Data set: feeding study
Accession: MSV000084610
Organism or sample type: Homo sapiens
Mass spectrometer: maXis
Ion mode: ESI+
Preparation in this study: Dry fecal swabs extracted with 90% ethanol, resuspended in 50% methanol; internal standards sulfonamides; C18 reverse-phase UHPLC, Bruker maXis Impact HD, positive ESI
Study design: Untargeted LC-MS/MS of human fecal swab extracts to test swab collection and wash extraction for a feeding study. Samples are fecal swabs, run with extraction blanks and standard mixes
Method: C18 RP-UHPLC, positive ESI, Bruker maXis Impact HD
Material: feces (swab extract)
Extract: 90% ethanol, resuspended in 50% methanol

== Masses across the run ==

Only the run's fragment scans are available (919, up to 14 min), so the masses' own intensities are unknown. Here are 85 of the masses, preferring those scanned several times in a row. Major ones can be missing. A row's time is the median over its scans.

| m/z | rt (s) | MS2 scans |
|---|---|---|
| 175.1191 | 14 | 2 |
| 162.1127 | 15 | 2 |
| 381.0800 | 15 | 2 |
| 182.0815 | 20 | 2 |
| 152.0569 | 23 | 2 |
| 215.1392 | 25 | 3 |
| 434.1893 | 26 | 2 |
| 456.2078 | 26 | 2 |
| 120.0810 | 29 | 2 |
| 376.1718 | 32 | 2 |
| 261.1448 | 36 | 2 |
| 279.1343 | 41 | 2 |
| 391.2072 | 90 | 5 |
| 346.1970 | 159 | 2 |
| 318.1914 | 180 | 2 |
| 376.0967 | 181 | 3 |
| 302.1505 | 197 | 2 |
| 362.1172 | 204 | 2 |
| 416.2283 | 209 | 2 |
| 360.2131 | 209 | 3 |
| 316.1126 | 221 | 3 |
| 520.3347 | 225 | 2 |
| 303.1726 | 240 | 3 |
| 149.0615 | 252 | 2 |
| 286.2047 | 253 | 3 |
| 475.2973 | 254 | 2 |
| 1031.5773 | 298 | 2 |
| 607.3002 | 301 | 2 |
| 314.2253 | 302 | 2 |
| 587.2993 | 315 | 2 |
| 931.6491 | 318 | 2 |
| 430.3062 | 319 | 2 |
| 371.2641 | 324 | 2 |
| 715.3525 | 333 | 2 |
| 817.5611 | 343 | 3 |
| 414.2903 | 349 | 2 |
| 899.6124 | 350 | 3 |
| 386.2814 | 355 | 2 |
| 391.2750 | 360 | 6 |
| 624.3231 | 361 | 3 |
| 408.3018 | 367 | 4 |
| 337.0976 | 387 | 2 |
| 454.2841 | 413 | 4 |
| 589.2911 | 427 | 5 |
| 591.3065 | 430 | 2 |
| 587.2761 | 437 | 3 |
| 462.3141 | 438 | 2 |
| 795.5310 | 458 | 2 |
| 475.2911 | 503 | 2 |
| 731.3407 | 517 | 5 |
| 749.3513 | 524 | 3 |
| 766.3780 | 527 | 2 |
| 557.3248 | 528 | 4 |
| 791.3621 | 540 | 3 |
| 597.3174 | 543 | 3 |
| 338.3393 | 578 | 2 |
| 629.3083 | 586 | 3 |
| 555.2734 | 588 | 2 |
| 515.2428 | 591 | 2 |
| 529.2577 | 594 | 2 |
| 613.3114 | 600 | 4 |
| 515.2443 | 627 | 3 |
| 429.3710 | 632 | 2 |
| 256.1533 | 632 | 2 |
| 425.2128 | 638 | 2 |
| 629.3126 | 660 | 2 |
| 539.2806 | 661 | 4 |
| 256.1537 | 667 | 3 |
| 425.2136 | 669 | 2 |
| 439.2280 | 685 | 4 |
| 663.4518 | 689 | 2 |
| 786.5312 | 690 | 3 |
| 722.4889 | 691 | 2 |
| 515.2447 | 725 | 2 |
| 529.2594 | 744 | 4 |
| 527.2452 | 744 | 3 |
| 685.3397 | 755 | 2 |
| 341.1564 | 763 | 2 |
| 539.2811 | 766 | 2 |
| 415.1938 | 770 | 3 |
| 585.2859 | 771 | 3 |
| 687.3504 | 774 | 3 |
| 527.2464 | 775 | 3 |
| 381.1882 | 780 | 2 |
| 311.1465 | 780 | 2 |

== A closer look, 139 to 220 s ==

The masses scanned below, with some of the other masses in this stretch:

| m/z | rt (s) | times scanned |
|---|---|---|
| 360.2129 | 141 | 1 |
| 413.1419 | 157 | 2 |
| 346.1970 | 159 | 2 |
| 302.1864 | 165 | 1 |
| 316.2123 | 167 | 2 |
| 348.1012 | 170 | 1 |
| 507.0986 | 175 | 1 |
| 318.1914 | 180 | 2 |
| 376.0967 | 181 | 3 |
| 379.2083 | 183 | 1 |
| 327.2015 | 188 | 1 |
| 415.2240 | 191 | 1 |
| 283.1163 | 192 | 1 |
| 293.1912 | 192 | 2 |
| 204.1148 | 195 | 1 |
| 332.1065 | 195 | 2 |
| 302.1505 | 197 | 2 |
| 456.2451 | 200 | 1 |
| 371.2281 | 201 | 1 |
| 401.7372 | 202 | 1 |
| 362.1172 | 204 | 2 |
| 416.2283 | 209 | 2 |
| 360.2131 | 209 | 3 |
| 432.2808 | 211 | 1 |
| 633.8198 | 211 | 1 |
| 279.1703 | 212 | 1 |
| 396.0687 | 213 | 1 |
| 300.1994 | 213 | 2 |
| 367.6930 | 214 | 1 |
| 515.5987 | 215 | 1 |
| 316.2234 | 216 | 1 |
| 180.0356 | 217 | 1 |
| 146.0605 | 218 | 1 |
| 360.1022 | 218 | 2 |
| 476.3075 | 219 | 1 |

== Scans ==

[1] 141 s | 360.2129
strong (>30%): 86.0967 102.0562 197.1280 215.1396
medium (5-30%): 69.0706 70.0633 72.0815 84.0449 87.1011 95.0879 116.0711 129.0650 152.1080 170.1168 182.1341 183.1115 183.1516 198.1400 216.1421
Ion C16H30N3O6+, likely [M+H]+ of C16H29N3O6; structure open.
Chance of each structure for C16H29N3O6 [M+H]+:
- Glu-Ile-Val, CCC(C)C(NC(=O)C(N)CCC(=O)O)C(=O)NC(C(=O)O)C(C)C (0.06)
- Glu-Leu-Val, CC(C)CC(NC(=O)C(N)CCC(=O)O)C(=O)NC(C(=O)O)C(C)C (0.06)
- not listed (0.88)
Fragment ions:
- 215.1396 C10H19N2O3+
- 197.1280 C10H17N2O2+
- 183.1115 C9H15N2O2+
- 170.1168 C9H16NO2+
- 152.1080 C9H14NO+
- 129.0650 C5H9N2O2+
- 116.0711 C5H10NO2+
- 102.0562 C4H8NO2+
- 86.0967 C5H12N+
- 84.0449 C4H6NO+
- 72.0815 C4H10N+
- 69.0706 C5H9+

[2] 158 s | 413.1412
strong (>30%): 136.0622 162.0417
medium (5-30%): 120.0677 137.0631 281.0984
Neutral formula C15H20N6O8 ([M+H]+); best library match N6-Threonylcarbamoyladenosine, SMILES CC(O)C(NC(=O)Nc1ncnc2c1ncn2C1OC(CO)C(O)C1O)C(=O)O. Compound class: Nucleosides, nucleotides, and analogues / Purine nucleosides.
Fragment ions:
- 162.0417 C6H4N5O+

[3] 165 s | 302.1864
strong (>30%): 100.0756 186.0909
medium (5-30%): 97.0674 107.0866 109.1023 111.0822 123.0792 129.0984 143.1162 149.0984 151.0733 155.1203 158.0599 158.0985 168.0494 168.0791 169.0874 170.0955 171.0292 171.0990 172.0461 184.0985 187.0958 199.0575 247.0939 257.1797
Ion formula probably C17H24N3O2+.
Fragment ions:
- 186.0909 C12H12NO+
- 170.0955 C12H12N+
- 158.0599 C10H8NO+
- 111.0822 C7H11O+
- 109.1023 C8H13+
- 107.0866 C8H11+
- 100.0756 C5H10NO+

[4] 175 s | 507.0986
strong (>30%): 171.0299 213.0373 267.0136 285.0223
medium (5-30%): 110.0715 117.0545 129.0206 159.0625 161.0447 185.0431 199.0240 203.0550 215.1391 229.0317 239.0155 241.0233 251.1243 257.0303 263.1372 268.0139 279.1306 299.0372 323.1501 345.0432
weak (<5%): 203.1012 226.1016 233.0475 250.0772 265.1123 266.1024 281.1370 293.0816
Ion C19H23O16+, likely [M+H]+ of C19H22O16; structure open.
Fragment ions:
- 345.0432 C13H13O11+
- 293.0816 C18H13O4+
- 285.0223 C11H9O9+
- 267.0136 C11H7O8+
- 257.0303 C10H9O8+
- 203.0550 C8H11O6+
- 199.0240 C8H7O6+
- 185.0431 C8H9O5+
- 171.0299 C7H7O5+
- 161.0447 C6H9O5+
- 117.0545 C5H9O3+

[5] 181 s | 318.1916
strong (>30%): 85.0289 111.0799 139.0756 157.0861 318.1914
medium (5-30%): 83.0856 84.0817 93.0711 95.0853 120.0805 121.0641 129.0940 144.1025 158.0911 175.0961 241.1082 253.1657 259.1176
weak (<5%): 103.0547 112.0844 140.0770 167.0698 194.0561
CAR 8:1;O2, C15H27NO6, [M+H]+; acylcarnitine by its class-specific fragments.
Fragment ions:
- 318.1914 C15H28NO6+ (precursor)
- 259.1176 C12H19O6+ (C3H9N lost)
- 253.1657 C11H25O6+ (C4H3N lost)
- 241.1082 C12H17O5+
- 175.0961 C8H15O4+
- 167.0698 C9H11O3+
- 157.0861 C8H13O3+
- 144.1025 C7H14NO2+
- 139.0756 C8H11O2+
- 121.0641 C8H9O+
- 120.0805 C8H10N+
- 111.0799 C7H11O+
- 103.0547 C8H7+
- 95.0853 C7H11+
- 93.0711 C7H9+
- 85.0289 C4H5O2+
- 84.0817 C5H10N+
- 83.0856 C6H11+

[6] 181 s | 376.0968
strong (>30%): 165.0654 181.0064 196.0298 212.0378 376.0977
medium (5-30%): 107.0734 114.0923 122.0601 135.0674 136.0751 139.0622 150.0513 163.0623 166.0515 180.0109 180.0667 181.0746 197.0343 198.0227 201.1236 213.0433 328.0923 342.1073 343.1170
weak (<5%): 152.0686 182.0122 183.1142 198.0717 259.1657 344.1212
Ion C17H18N3O5S+, likely [M+H]+ of C17H17N3O5S; structure open. Class: Benzimidazoles.
Fragment ions:
- 376.0977 C17H18N3O5S+ (precursor)
- 342.1073 C17H16N3O5+ (H2S lost)
- 328.0923 C16H14N3O5+ (CH4S lost)
- 212.0378 C9H10NO3S+
- 198.0227 C8H8NO3S+
- 181.0064 C7H5N2O2S+
- 180.0667 C9H10NO3+
- 180.0109 C8H6NO2S+
- 166.0515 C8H8NO3+
- 165.0654 C8H9N2O2+
- 150.0513 C3H8N3O4+
- 136.0751 C8H10NO+
- 122.0601 C7H8NO+
- 114.0923 C6H12NO+

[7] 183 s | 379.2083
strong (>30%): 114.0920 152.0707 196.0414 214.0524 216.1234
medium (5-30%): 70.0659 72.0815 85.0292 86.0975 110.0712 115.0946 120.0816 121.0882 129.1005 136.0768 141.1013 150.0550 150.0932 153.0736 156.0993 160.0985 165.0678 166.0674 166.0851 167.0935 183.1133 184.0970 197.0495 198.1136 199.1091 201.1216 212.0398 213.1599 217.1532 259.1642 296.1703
Neutral losses: C6H10O5 to 217.1532. Small ions: 120.0816 C8H10N+, 86.0975 C5H12N+, 85.0292 C4H5O2+, 72.0815 C4H10N+, 70.0659 C4H8N+. Possible markers: 86.0975 (leucine or isoleucine immonium).

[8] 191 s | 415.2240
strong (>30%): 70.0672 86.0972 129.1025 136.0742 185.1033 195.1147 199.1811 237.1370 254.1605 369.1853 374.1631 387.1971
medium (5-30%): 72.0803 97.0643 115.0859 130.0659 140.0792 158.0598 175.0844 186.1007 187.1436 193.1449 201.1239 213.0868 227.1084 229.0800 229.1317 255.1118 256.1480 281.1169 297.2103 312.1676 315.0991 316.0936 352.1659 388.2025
Neutral losses: C2H6O to 369.1853. Small ions: 130.0659 C9H8N+, 115.0859 C5H11N2O+, 86.0972 C5H12N+, 72.0803 C4H10N+. Possible markers: 130.0659 (indole methylene), 86.0972 (leucine or isoleucine immonium).

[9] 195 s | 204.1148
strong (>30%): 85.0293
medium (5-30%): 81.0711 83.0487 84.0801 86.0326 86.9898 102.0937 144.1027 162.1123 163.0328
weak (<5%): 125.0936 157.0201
Small ions: 84.0801 C5H10N+, 81.0711 C6H9+.

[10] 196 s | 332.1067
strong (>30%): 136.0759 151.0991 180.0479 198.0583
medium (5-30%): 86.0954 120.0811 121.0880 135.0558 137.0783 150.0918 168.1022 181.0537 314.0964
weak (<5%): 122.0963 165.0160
[M+H]+ of C16H17N3O3S; best candidate, uncertain: COc1c(C)cnc(CS(=O)c2nc3ccc(O)cc3[nH]2)c1C. Class: Benzimidazoles.
Chance of each structure for C16H17N3O3S [M+H]+:
- COc1c(C)cnc(CS(=O)c2nc3ccc(O)cc3[nH]2)c1C (0.60)
- COc1c(C)cnc(CS(=O)c2nc3c([nH]2)C=CCC3=O)c1C (0.06)
- not listed (0.34)
Fragment ions:
- 314.0964 C16H16N3O2S+ (H2O lost)
- 198.0583 C9H12NO2S+
- 180.0479 C9H10NOS+
- 168.1022 C9H14NO2+
- 150.0918 C9H12NO+
- 136.0759 C8H10NO+
- 135.0558 C7H7N2O+
- 122.0963 C8H12N+
- 120.0811 C8H10N+
- 86.0954 C5H12N+

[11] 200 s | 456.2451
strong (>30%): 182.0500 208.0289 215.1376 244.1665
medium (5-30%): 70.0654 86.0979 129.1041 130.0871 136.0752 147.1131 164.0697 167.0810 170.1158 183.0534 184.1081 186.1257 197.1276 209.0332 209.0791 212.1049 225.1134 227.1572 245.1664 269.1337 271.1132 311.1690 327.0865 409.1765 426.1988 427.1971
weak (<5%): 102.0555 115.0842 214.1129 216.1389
Small ions: 86.0979 C5H12N+, 70.0654 C4H8N+.

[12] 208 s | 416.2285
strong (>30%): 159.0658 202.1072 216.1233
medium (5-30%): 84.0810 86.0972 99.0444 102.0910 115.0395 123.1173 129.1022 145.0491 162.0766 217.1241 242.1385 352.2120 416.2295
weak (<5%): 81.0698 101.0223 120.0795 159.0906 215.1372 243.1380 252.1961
Ion C20H34NO8+, likely [M+H]+ of C20H33NO8; structure open.
Chance of each structure for C20H33NO8 [M+H]+:
- COC(=O)CCC(=O)OCCN1C(C)(C)CC(OC(=O)CCC(=O)O)CC1(C)C (in silico) (0.17)
- not listed (0.83)
Fragment ions:
- 416.2295 C20H34NO8+ (precursor)
- 352.2120 C19H30NO5+ (CH2O2 + H2O lost)
- 252.1961 C15H26NO2+
- 242.1385 C12H20NO4+
- 216.1233 C10H18NO4+
- 202.1072 C9H16NO4+
- 162.0766 C6H12NO4+
- 159.0658 C7H11O4+
- 145.0491 C6H9O4+
- 123.1173 C9H15+
- 120.0795 C8H10N+
- 115.0395 C5H7O3+
- 102.0910 C5H12NO+
- 101.0223 C4H5O3+
- 99.0444 C5H7O2+
- 86.0972 C5H12N+
- 84.0810 C5H10N+
- 81.0698 C6H9+

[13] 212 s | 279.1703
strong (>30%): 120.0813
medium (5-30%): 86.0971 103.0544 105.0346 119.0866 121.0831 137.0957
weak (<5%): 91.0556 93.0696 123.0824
Tentative: Phenylalanylisoleucine (C15H22N2O3, [M+H]+), CCC(C)C(NC(=O)C(N)Cc1ccccc1)C(=O)O, or a close isomer. The spectrum does not separate it from H-Phe-Leu-OH (CC(C)CC(NC(=O)C(N)Cc1ccccc1)C(=O)O). Compound class: Organic acids and derivatives / Carboxylic acids and derivatives.
Fragment ions:
- 120.0813 C8H10N+
- 103.0544 C8H7+
- 93.0696 C7H9+
- 86.0971 C5H12N+

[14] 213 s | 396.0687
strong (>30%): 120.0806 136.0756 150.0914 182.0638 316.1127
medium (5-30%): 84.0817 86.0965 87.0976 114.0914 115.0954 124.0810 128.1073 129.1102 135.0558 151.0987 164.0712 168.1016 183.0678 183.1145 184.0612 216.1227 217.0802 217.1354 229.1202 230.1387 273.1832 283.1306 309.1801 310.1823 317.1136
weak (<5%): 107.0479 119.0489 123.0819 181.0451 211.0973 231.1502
Ion C16H18N3O5S2+, likely [M+H]+ of C16H17N3O5S2; structure open.
Chance of each structure for C16H17N3O5S2 [M+H]+:
- COc1c(C)cnc(CSc2nc3ccc(OS(=O)(=O)O)cc3[nH]2)c1C (in silico) (0.22)
- not listed (0.78)
Fragment ions:
- 316.1127 C16H18N3O2S+ (SO3 lost)
- 217.1354 C13H17N2O+
- 217.0802 C12H13N2S+
- 211.0973 C11H15O4+
- 184.0612 C8H10NO4+
- 182.0638 C9H12NOS+
- 168.1016 C9H14NO2+
- 164.0712 C9H10NO2+
- 150.0914 C9H12NO+
- 136.0756 C8H10NO+
- 135.0558 C7H7N2O+
- 120.0806 C8H10N+
- 119.0489 C8H7O+
- 114.0914 C6H12NO+
- 86.0965 C5H12N+
- 84.0817 C5H10N+

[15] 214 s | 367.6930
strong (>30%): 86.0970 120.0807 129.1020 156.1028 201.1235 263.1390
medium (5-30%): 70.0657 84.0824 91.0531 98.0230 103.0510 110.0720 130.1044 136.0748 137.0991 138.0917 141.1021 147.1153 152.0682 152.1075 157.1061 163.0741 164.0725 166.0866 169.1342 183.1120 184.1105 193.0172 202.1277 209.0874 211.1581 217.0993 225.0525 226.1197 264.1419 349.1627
Small ions: 86.0970 C5H12N+, 84.0824 C5H10N+, 70.0657 C4H8N+. Possible markers: 86.0970 (leucine or isoleucine immonium), 84.0824 (lysine or pipecolate immonium).

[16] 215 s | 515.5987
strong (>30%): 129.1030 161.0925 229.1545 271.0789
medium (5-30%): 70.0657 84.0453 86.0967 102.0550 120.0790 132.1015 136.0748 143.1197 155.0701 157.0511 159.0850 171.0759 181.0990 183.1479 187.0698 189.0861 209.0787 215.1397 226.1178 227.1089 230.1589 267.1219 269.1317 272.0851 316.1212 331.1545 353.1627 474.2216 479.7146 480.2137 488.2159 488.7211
Small ions: 143.1197 C7H15N2O+, 102.0550 C4H8NO2+, 86.0967 C5H12N+, 84.0453 C4H6NO+, 70.0657 C4H8N+. Possible markers: 86.0967 (leucine or isoleucine immonium), 84.0453 (glutamate or glutamine fragment), 70.0657 (proline immonium).

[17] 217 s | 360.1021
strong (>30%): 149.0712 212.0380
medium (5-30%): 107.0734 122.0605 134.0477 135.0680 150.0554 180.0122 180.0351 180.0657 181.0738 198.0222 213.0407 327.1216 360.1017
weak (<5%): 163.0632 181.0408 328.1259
[M+H]+ of Omeprazole sulfide 5-carboxylic acid (C17H17N3O4S); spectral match. COc1ccc2[nH]c(SCc3ncc(C(=O)O)c(OC)c3C)nc2c1.
Fragment ions:
- 360.1017 C17H18N3O4S+ (precursor)
- 212.0380 C9H10NO3S+ from *SCc1ncc(C(=O)O)c(OC)c1C
- 180.0657 C9H10NO3+ from *Cc1ncc(C(=O)O)c(OC)c1C
- 150.0554 C8H8NO2+
- 149.0712 C8H9N2O+ from *c1nc2cc(OC)ccc2[nH]1
- 122.0605 C7H8NO+

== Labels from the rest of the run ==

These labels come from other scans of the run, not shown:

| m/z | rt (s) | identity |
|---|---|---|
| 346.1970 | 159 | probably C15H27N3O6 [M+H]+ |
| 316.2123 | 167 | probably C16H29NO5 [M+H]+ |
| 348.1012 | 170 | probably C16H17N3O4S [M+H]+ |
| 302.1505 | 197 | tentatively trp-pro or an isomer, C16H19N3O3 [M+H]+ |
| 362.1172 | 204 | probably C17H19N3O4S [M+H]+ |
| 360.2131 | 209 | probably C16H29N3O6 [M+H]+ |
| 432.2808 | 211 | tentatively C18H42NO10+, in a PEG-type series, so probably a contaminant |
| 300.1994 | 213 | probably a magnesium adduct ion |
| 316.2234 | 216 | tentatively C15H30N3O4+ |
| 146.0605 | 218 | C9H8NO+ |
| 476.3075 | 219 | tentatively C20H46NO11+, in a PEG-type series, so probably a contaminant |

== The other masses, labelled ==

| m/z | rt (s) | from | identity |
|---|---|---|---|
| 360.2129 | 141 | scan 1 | probably C16H29N3O6 [M+H]+ |
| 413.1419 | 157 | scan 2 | putatively N6-Threonylcarbamoyladenosine, C15H20N6O8 [M+H]+ |
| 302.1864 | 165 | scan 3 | tentatively C17H24N3O2+ |
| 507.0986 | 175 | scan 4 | probably C19H22O16 [M+H]+ |
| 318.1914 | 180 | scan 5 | CAR 8:1;O2, C15H27NO6 [M+H]+ |
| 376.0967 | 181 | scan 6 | probably C17H17N3O5S [M+H]+ |
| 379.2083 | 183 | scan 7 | unknown |
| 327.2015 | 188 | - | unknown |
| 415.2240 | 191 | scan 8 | unknown |
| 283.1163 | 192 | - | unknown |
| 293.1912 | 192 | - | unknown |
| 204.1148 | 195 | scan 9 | unknown |
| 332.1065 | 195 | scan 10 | tentatively COc1c(C)cnc(CS(=O)c2nc3ccc(O)cc3[nH]2)c1C, C16H17N3O3S [M+H]+ |
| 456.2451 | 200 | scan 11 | unknown |
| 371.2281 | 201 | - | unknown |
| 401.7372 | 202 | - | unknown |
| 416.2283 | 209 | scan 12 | probably C20H33NO8 [M+H]+ |
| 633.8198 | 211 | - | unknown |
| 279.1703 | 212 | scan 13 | tentatively Phenylalanylisoleucine or an isomer, C15H22N2O3 [M+H]+ |
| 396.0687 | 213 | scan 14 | probably C16H17N3O5S2 [M+H]+ |
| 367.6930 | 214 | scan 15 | unknown |
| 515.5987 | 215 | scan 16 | unknown |
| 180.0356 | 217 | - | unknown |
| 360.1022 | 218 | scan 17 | putatively Omeprazole sulfide 5-carboxylic acid, C17H17N3O4S [M+H]+ |